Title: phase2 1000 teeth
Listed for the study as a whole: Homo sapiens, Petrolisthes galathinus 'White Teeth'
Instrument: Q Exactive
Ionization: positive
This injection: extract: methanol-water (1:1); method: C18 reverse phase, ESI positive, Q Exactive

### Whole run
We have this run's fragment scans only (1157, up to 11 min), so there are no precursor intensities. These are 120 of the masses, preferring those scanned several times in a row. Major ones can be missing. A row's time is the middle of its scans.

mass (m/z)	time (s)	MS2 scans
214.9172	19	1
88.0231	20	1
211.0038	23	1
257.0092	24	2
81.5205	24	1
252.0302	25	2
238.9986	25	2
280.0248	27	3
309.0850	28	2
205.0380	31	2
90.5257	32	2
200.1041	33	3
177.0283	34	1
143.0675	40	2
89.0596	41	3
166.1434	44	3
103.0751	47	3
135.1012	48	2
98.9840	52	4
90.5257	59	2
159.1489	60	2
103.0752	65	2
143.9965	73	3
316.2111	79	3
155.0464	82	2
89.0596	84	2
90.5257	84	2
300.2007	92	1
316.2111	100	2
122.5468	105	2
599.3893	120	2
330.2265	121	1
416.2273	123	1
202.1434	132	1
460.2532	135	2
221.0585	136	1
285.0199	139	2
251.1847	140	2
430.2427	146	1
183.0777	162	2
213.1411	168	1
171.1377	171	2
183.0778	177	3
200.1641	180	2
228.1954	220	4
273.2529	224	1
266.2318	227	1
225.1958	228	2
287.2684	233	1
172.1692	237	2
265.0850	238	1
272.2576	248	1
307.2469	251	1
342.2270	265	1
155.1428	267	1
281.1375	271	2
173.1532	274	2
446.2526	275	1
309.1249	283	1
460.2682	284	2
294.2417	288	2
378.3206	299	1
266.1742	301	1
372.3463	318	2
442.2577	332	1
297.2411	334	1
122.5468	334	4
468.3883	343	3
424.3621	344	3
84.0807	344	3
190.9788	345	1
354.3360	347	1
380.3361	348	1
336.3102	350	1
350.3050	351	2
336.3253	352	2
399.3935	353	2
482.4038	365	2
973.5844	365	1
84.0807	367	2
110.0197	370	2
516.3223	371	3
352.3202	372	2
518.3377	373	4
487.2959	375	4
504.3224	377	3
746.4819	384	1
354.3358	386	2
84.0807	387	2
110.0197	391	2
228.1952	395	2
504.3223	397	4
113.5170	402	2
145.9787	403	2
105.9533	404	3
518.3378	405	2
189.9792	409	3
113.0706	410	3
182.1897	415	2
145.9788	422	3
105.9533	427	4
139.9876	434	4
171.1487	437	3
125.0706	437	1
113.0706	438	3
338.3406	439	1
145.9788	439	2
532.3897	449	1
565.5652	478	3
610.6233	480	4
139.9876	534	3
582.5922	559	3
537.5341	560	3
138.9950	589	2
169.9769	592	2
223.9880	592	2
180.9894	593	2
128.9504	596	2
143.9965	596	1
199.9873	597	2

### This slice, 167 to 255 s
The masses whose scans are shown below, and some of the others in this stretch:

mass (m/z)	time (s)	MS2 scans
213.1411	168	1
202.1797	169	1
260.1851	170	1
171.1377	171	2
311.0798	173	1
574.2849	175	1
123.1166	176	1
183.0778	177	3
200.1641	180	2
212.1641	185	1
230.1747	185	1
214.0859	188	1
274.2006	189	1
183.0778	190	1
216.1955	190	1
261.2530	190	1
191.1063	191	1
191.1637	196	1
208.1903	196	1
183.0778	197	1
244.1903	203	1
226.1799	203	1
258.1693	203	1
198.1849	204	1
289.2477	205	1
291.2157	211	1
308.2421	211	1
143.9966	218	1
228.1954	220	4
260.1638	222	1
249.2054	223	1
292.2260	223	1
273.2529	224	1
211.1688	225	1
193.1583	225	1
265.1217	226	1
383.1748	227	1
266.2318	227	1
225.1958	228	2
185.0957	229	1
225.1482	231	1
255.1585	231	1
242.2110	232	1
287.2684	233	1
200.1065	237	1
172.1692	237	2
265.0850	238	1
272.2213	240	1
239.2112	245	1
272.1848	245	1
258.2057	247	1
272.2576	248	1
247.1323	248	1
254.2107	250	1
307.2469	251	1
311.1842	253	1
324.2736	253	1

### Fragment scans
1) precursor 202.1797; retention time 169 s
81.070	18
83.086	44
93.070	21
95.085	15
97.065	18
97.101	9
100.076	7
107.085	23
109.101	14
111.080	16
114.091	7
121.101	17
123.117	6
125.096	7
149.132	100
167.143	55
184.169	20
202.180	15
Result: Ion formula C11H24NO2+; adduct and structure open.
Peak assignments:
  81.070 C6H9+
  83.086 C6H11+ loss of C5H13NO2
  93.070 C7H9+
  95.085 C7H11+
  97.065 C6H9O+
  97.101 C7H13+ loss of C4H11NO2
  100.076 C5H10NO+ loss of C6H14O
  107.085 C8H11+
  109.101 C8H13+
  111.080 C7H11O+
  114.091 C6H12NO+ loss of C5H12O
  121.101 C9H13+
  123.117 C9H15+
  125.096 C8H13O+
  149.132 C11H17+ loss of 2 H2O + NH3
  167.143 C11H19O+ loss of H2O + NH3
  184.169 C11H22NO+ loss of H2O
  202.180 C11H24NO2+ (precursor)

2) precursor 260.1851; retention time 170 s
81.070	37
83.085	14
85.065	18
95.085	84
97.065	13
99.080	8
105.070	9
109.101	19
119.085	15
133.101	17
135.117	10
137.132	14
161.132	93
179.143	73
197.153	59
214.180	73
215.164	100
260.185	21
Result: Ion formula C13H26NO4+; adduct and structure open.
Peak assignments:
  81.070 C6H9+ loss of C7H17NO4
  83.085 C6H11+ loss of C7H15NO4
  85.065 C5H9O+ loss of C8H17NO3
  95.085 C7H11+ loss of C6H15NO4
  97.065 C6H9O+ loss of C7H17NO3
  99.080 C6H11O+ loss of C7H15NO3
  105.070 C8H9+
  109.101 C8H13+ loss of C5H13NO4
  119.085 C9H11+
  133.101 C10H13+
  135.117 C10H15+
  137.132 C10H17+ loss of C3H9NO4
  161.132 C12H17+
  179.143 C12H19O+
  197.153 C12H21O2+ loss of CH5NO2
  214.180 C12H24NO2+ loss of CH2O2
  215.164 C12H23O3+ loss of CH3NO
  260.185 C13H26NO4+ (precursor)

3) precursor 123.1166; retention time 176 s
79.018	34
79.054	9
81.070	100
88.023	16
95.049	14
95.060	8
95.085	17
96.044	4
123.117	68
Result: Ion formula C9H15+; adduct and structure open.
Peak assignments:
  79.054 C6H7+ loss of C3H8
  81.070 C6H9+ loss of C3H6
  95.085 C7H11+ loss of C2H4
  123.117 C9H15+ (precursor)

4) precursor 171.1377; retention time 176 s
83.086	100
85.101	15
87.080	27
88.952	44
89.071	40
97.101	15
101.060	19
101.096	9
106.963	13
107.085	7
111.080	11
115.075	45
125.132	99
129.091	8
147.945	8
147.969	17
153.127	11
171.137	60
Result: Ion C10H19O2+, likely [M+H]+ of C10H18O2; structure open.
Peak assignments:
  83.086 C6H11+ loss of C4H8O2
  85.101 C6H13+ loss of C4H6O2
  87.080 C5H11O+ loss of C5H8O
  97.101 C7H13+ loss of C3H6O2
  101.060 C5H9O2+ loss of C5H10
  101.096 C6H13O+ loss of C4H6O
  107.085 C8H11+
  111.080 C7H11O+ loss of C3H8O
  115.075 C6H11O2+ loss of C4H8
  125.132 C9H17+ loss of CH2O2
  129.091 C7H13O2+ loss of C3H6
  153.127 C10H17O+ loss of H2O
  171.137 C10H19O2+ (precursor)

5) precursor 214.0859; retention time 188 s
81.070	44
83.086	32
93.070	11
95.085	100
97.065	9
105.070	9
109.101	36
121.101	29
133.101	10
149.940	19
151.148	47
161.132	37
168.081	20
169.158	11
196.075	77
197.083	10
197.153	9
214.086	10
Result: Ion C13H12NO2+, likely [M+H]+ of C13H11NO2; structure open.

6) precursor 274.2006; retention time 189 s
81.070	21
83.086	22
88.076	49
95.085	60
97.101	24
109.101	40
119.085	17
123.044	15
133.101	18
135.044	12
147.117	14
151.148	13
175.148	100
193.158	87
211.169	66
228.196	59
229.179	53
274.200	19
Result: Ion formula C14H28NO4+; adduct and structure open.
Peak assignments:
  81.070 C6H9+ loss of C8H19NO4
  83.086 C6H11+ loss of C8H17NO4
  95.085 C7H11+ loss of C7H17NO4
  97.101 C7H13+ loss of C7H15NO4
  109.101 C8H13+ loss of C6H15NO4
  119.085 C9H11+
  123.044 C7H7O2+
  133.101 C10H13+
  135.044 C8H7O2+
  147.117 C11H15+
  151.148 C11H19+ loss of C3H9NO4
  175.148 C13H19+
  193.158 C13H21O+
  211.169 C13H23O2+ loss of CH5NO2
  228.196 C13H26NO2+ loss of CH2O2
  229.179 C13H25O3+ loss of CH3NO
  274.200 C14H28NO4+ (precursor)

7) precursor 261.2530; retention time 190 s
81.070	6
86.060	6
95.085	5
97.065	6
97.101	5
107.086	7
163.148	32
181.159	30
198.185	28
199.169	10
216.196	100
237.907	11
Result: Best ion formula, uncertain: C14H33N2O2+.
Peak assignments:
  81.070 C6H9+
  86.060 C4H8NO+
  95.085 C7H11+
  97.065 C6H9O+
  97.101 C7H13+
  107.086 C8H11+
  198.185 C12H24NO+
  216.196 C12H26NO2+ loss of C2H7N

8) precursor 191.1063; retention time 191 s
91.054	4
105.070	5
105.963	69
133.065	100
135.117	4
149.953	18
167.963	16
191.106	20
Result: Ion formula C12H15O2+; adduct and structure open.

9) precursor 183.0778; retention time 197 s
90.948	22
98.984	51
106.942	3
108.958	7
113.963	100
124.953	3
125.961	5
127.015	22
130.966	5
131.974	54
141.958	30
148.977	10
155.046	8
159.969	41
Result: Ion formula C11H12NaO+; adduct and structure open. This ion alone may not settle the call. Much of the strong signal is not assigned to this ion.

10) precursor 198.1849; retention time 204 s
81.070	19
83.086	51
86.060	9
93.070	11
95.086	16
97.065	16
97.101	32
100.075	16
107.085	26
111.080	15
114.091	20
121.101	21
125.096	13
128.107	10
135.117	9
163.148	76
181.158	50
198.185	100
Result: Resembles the [M+H-H2O]+ spectrum of 3-hydroxylauric acid (CCCCCCCCCC(O)CC(=O)O, m/z 199.1693); the precursor differs by +HN -O. That gives C12H24NO+. Suggests O replaced by NH (such as acid to amide).
Peak assignments:
  81.070 C6H9+ loss of C6H15NO
  83.086 C6H11+ loss of C6H13NO
  86.060 C4H8NO+ loss of C8H16
  93.070 C7H9+
  95.086 C7H11+ loss of C5H13NO
  97.065 C6H9O+ loss of C6H15N
  97.101 C7H13+ loss of C5H11NO
  100.075 C5H10NO+ loss of C7H14
  107.085 C8H11+
  111.080 C7H11O+ loss of C5H13N
  114.091 C6H12NO+ loss of C6H12
  121.101 C9H13+
  125.096 C8H13O+ loss of C4H11N
  128.107 C7H14NO+ loss of C5H10
  135.117 C10H15+
  163.148 C12H19+ loss of H2O + NH3
  181.158 C12H21O+ loss of NH3
  198.185 C12H24NO+ (precursor)

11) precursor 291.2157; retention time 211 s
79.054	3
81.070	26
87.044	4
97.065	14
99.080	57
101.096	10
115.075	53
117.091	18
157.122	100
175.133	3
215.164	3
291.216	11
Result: Ion formula C15H31O5+; adduct and structure open.
Peak assignments:
  81.070 C6H9+
  87.044 C4H7O2+
  97.065 C6H9O+
  99.080 C6H11O+ loss of C9H20O4
  101.096 C6H13O+ loss of C9H18O4
  115.075 C6H11O2+ loss of C9H20O3
  117.091 C6H13O2+ loss of C9H18O3
  157.122 C9H17O2+ loss of C6H14O3
  291.216 C15H31O5+ (precursor)

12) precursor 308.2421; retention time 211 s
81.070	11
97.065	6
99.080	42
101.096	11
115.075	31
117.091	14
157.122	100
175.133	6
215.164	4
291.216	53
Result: Ion C15H34NO5+, likely [M+NH4]+ of C15H30O5; structure open.
Peak assignments:
  81.070 C6H9+
  97.065 C6H9O+
  99.080 C6H11O+
  101.096 C6H13O+
  115.075 C6H11O2+
  117.091 C6H13O2+ loss of C9H21NO3
  157.122 C9H17O2+
  175.133 C9H19O3+ loss of C6H15NO2
  291.216 C15H31O5+ loss of NH3

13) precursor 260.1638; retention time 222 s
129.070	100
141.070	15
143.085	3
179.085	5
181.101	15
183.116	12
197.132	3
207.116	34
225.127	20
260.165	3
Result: Ion formula C16H22NO2+; adduct and structure open.
Peak assignments:
  129.070 C10H9+ loss of C6H13NO2
  141.070 C11H9+ loss of C5H13NO2
  179.085 C14H11+
  181.101 C14H13+
  183.116 C14H15+ loss of C2H7NO2
  207.116 C16H15+ loss of 2 H2O + NH3
  225.127 C16H17O+ loss of H2O + NH3
  260.165 C16H22NO2+ (precursor)

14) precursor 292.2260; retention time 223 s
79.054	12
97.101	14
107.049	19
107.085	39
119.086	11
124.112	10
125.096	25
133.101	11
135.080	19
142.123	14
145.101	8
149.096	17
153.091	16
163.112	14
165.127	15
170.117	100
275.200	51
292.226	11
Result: Ion formula C18H30NO2+; adduct and structure open.
Peak assignments:
  79.054 C6H7+
  97.101 C7H13+ loss of C11H17NO2
  107.049 C7H7O+ loss of C11H23NO
  107.085 C8H11+ loss of C10H19NO2
  119.086 C9H11+ loss of C9H19NO2
  124.112 C8H14N+ loss of C10H16O2
  125.096 C8H13O+ loss of C10H17NO
  133.101 C10H13+ loss of C8H17NO2
  135.080 C9H11O+ loss of C9H19NO
  142.123 C8H16NO+ loss of C10H14O
  145.101 C11H13+ loss of C7H17NO2
  149.096 C10H13O+ loss of C8H17NO
  153.091 C9H13O2+ loss of C9H17N
  163.112 C11H15O+ loss of C7H15NO
  165.127 C11H17O+ loss of C7H13NO
  170.117 C9H16NO2+ loss of C9H14
  275.200 C18H27O2+ loss of NH3
  292.226 C18H30NO2+ (precursor)

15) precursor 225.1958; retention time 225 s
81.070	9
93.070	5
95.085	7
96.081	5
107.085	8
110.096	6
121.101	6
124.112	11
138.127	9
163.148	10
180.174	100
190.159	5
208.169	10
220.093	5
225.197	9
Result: Ion C13H25N2O+, likely [M+H]+ of C13H24N2O; structure open.
Peak assignments:
  81.070 C6H9+ loss of C7H16N2O
  93.070 C7H9+ loss of C6H16N2O
  95.085 C7H11+ loss of C6H14N2O
  96.081 C6H10N+ loss of C7H15NO
  107.085 C8H11+ loss of C5H14N2O
  110.096 C7H12N+ loss of C6H13NO
  121.101 C9H13+ loss of C4H12N2O
  124.112 C8H14N+ loss of C5H11NO
  138.127 C9H16N+ loss of C4H9NO
  163.148 C12H19+ loss of CH6N2O
  180.174 C12H22N+ loss of CH3NO
  190.159 C13H20N+ loss of H2O + NH3
  208.169 C13H22NO+ loss of NH3
  225.197 C13H25N2O+ (precursor)

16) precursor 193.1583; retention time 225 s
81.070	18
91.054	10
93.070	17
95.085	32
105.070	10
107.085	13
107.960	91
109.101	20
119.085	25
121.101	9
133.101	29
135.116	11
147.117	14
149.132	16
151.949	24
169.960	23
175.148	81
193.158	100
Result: Ion formula C13H21O+; adduct and structure open. Possibly formed in the source.
Peak assignments:
  81.070 C6H9+ loss of C7H12O
  91.054 C7H7+ loss of C6H14O
  93.070 C7H9+ loss of C6H12O
  95.085 C7H11+ loss of C6H10O
  105.070 C8H9+ loss of C5H12O
  107.085 C8H11+ loss of C5H10O
  109.101 C8H13+ loss of C5H8O
  119.085 C9H11+ loss of C4H10O
  121.101 C9H13+ loss of C4H8O
  133.101 C10H13+ loss of C3H8O
  135.116 C10H15+ loss of C3H6O
  147.117 C11H15+ loss of C2H6O
  149.132 C11H17+ loss of C2H4O
  175.148 C13H19+ loss of H2O
  193.158 C13H21O+ (precursor)

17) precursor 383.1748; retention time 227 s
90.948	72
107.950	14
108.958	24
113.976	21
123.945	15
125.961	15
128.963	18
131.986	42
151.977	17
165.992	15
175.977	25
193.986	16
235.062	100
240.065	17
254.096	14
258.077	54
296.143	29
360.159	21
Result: Reads as iron adduct ion (FeC16H31N4O3+).

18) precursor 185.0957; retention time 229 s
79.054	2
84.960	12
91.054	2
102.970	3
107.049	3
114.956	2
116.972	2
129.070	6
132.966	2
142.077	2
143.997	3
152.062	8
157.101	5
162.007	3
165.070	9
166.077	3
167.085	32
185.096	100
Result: Ion formula C13H13O+; adduct and structure open.
Peak assignments:
  79.054 C6H7+ loss of C7H6O
  91.054 C7H7+ loss of C6H6O
  107.049 C7H7O+ loss of C6H6
  129.070 C10H9+ loss of C3H4O
  152.062 C12H8+•
  157.101 C12H13+ loss of CO
  167.085 C13H11+ loss of H2O
  185.096 C13H13O+ (precursor)

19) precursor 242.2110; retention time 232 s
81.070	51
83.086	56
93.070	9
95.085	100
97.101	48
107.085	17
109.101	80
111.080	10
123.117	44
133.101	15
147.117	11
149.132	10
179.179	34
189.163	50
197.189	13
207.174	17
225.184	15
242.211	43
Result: Ion formula C14H28NO2+; adduct and structure open.
Peak assignments:
  81.070 C6H9+ loss of C8H19NO2
  83.086 C6H11+ loss of C8H17NO2
  93.070 C7H9+
  95.085 C7H11+ loss of C7H17NO2
  97.101 C7H13+ loss of C7H15NO2
  107.085 C8H11+
  109.101 C8H13+ loss of C6H15NO2
  111.080 C7H11O+ loss of C7H17NO
  123.117 C9H15+ loss of C5H13NO2
  133.101 C10H13+
  147.117 C11H15+
  149.132 C11H17+
  179.179 C13H23+ loss of CH5NO2
  189.163 C14H21+ loss of 2 H2O + NH3
  197.189 C13H25O+ loss of CH3NO
  207.174 C14H23O+ loss of H2O + NH3
  225.184 C14H25O2+ loss of NH3
  242.211 C14H28NO2+ (precursor)

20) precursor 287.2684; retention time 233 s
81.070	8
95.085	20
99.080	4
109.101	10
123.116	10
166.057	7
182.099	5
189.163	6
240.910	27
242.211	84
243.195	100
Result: Ion formula C16H35N2O2+; adduct and structure open. This scan alone may not settle the call. Much of the strong signal is not assigned to this ion.

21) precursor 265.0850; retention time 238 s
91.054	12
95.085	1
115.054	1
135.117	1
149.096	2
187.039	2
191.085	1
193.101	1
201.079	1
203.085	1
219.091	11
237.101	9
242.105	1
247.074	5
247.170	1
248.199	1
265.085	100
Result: Best ion formula, uncertain: C17H13O3+.

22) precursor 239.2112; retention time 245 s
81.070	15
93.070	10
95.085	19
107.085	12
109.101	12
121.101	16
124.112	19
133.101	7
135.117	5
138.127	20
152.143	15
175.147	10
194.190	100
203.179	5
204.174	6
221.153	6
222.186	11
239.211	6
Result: Ion formula C14H27N2O+; adduct and structure open.
Peak assignments:
  81.070 C6H9+ loss of C8H18N2O
  93.070 C7H9+ loss of C7H18N2O
  95.085 C7H11+ loss of C7H16N2O
  107.085 C8H11+ loss of C6H16N2O
  109.101 C8H13+ loss of C6H14N2O
  121.101 C9H13+ loss of C5H14N2O
  124.112 C8H14N+ loss of C6H13NO
  135.117 C10H15+ loss of C4H12N2O
  138.127 C9H16N+ loss of C5H11NO
  152.143 C10H18N+ loss of C4H9NO
  175.147 C13H19+
  194.190 C13H24N+ loss of CH3NO
  204.174 C14H22N+ loss of H2O + NH3
  222.186 C14H24NO+ loss of NH3
  239.211 C14H27N2O+ (precursor)

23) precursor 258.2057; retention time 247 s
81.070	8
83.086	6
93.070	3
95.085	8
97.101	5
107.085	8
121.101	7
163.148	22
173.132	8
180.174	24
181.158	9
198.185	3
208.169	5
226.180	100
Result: Ion formula C14H28NO3+; adduct and structure open. Class: Fatty Acyls.
Peak assignments:
  81.070 C6H9+ loss of C8H19NO3
  83.086 C6H11+ loss of C8H17NO3
  95.085 C7H11+ loss of C7H17NO3
  97.101 C7H13+ loss of C7H15NO3
  107.085 C8H11+
  121.101 C9H13+
  163.148 C12H19+
  173.132 C13H17+
  180.174 C12H22N+ loss of C2H6O3
  181.158 C12H21O+ loss of C2H7NO2
  208.169 C13H22NO+
  226.180 C13H24NO2+ loss of CH4O

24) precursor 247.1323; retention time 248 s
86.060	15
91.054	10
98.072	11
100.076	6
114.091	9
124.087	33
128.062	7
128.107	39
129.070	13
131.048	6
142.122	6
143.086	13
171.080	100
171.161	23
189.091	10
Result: Ion formula C15H19O3+; adduct and structure open.
Peak assignments:
  91.054 C7H7+ loss of C8H12O3
  129.070 C10H9+ loss of C5H10O3
  131.048 C9H7O+ loss of C6H12O2
  143.086 C11H11+ loss of C4H8O3
  171.080 C12H11O+ loss of C3H8O2
  189.091 C12H13O2+ loss of C3H6O

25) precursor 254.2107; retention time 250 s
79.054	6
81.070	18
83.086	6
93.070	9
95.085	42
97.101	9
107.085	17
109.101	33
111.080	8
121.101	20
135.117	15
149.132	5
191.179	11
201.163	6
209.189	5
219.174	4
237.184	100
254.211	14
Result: Ion formula C15H28NO2+; adduct and structure open.
Peak assignments:
  79.054 C6H7+ loss of C9H21NO2
  81.070 C6H9+ loss of C9H19NO2
  83.086 C6H11+ loss of C9H17NO2
  93.070 C7H9+ loss of C8H19NO2
  95.085 C7H11+ loss of C8H17NO2
  97.101 C7H13+ loss of C8H15NO2
  107.085 C8H11+ loss of C7H17NO2
  109.101 C8H13+ loss of C7H15NO2
  111.080 C7H11O+ loss of C8H17NO
  121.101 C9H13+ loss of C6H15NO2
  135.117 C10H15+ loss of C5H13NO2
  149.132 C11H17+ loss of C4H11NO2
  191.179 C14H23+ loss of CH5NO2
  201.163 C15H21+ loss of 2 H2O + NH3
  209.189 C14H25O+ loss of CH3NO
  219.174 C15H23O+ loss of H2O + NH3
  237.184 C15H25O2+ loss of NH3
  254.211 C15H28NO2+ (precursor)

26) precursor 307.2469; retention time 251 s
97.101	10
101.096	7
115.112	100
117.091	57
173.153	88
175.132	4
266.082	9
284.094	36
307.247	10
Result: Ion C16H35O5+, likely [M+H]+ of C16H34O5; structure open. Class: Organooxygen compounds.
Peak assignments:
  97.101 C7H13+
  101.096 C6H13O+
  115.112 C7H15O+ loss of C9H20O4
  117.091 C6H13O2+ loss of C10H22O3
  173.153 C10H21O2+ loss of C6H14O3
  307.247 C16H35O5+ (precursor)

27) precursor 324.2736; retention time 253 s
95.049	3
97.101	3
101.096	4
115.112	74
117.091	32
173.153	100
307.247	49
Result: Elutes with scan 26, and the two masses fit one molecule, C16H34O5, as [M+H]+ there and [M+NH4]+ here. That would make the ion C16H38NO5+.
Possible structures for C16H34O5 [M+NH4]+ (probability):
  CCCCOCC(C)OCC(C)OCC(C)OCC(C)O (0.45)
  3-[3-[3-(3-butoxypropoxy)propoxy]propoxy]propan-1-ol, CCCCOCCCOCCCOCCCOCCCO (0.16)
  2-[2-[2-(2-butoxypropoxy)propoxy]propoxy]propan-1-ol, CCCCOC(C)COC(C)COC(C)COC(C)CO (0.04)
  not listed (0.35)
Peak assignments:
  101.096 C6H13O+
  115.112 C7H15O+
  117.091 C6H13O2+
  173.153 C10H21O2+
  307.247 C16H35O5+ loss of NH3

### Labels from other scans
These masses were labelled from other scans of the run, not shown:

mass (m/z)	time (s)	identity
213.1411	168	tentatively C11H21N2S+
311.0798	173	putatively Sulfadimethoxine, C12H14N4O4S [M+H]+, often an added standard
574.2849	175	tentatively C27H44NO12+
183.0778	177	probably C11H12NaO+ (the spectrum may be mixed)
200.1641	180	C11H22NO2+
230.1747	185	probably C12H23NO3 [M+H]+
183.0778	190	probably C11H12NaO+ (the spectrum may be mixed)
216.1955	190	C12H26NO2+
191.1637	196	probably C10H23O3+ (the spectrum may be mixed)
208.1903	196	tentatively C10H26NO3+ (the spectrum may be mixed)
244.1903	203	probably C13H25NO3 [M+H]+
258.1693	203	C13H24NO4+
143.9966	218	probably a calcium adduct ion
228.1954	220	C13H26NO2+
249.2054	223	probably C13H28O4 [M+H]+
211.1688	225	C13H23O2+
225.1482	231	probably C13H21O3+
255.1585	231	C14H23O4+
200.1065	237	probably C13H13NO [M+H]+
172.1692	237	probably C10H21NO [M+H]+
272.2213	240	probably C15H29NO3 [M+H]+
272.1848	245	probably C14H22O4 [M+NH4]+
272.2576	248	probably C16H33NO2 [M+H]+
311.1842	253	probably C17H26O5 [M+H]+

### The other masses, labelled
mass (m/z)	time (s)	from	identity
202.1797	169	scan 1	C11H24NO2+
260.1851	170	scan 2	C13H26NO4+
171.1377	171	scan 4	probably C10H18O2 [M+H]+
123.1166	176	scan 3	C9H15+
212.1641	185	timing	probably [M+H-H2O]+ of the molecule that gives 230.1747 (C12H23NO3)
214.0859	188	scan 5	probably C13H11NO2 [M+H]+
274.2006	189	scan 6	C14H28NO4+
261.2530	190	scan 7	tentatively C14H33N2O2+
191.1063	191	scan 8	probably C12H15O2+
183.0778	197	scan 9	probably C11H12NaO+ (the spectrum may be mixed)
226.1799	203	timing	probably [M+H-H2O]+ of the molecule that gives 244.1903 (C13H25NO3)
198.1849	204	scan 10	C12H24NO+
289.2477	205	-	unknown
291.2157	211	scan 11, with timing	probably [M+H]+ of the molecule that gives 308.2421 (C15H30O5)
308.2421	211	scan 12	probably C15H30O5 [M+NH4]+
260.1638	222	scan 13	C16H22NO2+
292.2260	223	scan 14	C18H30NO2+
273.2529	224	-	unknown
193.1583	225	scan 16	C13H21O+
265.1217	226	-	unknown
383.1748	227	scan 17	probably an iron adduct ion
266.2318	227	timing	probably [M+NH4]+ of the molecule that gives 249.2054 (C13H28O4)
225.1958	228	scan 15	probably C13H24N2O [M+H]+
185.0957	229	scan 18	C13H13O+
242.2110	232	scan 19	C14H28NO2+
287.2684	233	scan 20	probably C16H35N2O2+ (the spectrum may be mixed)
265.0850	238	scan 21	tentatively C17H13O3+
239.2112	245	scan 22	C14H27N2O+
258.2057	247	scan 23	C14H28NO3+
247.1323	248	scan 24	C15H19O3+
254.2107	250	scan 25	C15H28NO2+
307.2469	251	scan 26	probably C16H34O5 [M+H]+
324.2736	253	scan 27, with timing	probably [M+NH4]+ of the molecule that gives 307.2469 (C16H34O5)

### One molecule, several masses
- At 185 s, 2 masses probably come from one molecule, C12H23NO3: 230.1747 [M+H]+ and 212.1641 [M+H-H2O]+.
- At 203 s, 2 masses probably come from one molecule, C13H25NO3: 244.1903 [M+H]+ and 226.1799 [M+H-H2O]+.
- At 211 s, 2 masses probably come from one molecule, C15H30O5: 308.2421 [M+NH4]+ and 291.2157 [M+H]+.
- At 223 s, 2 masses probably come from one molecule, C13H28O4: 249.2054 [M+H]+ and 266.2318 [M+NH4]+.
- At 251 s, 2 masses probably come from one molecule, C16H34O5: 307.2469 [M+H]+ and 324.2736 [M+NH4]+.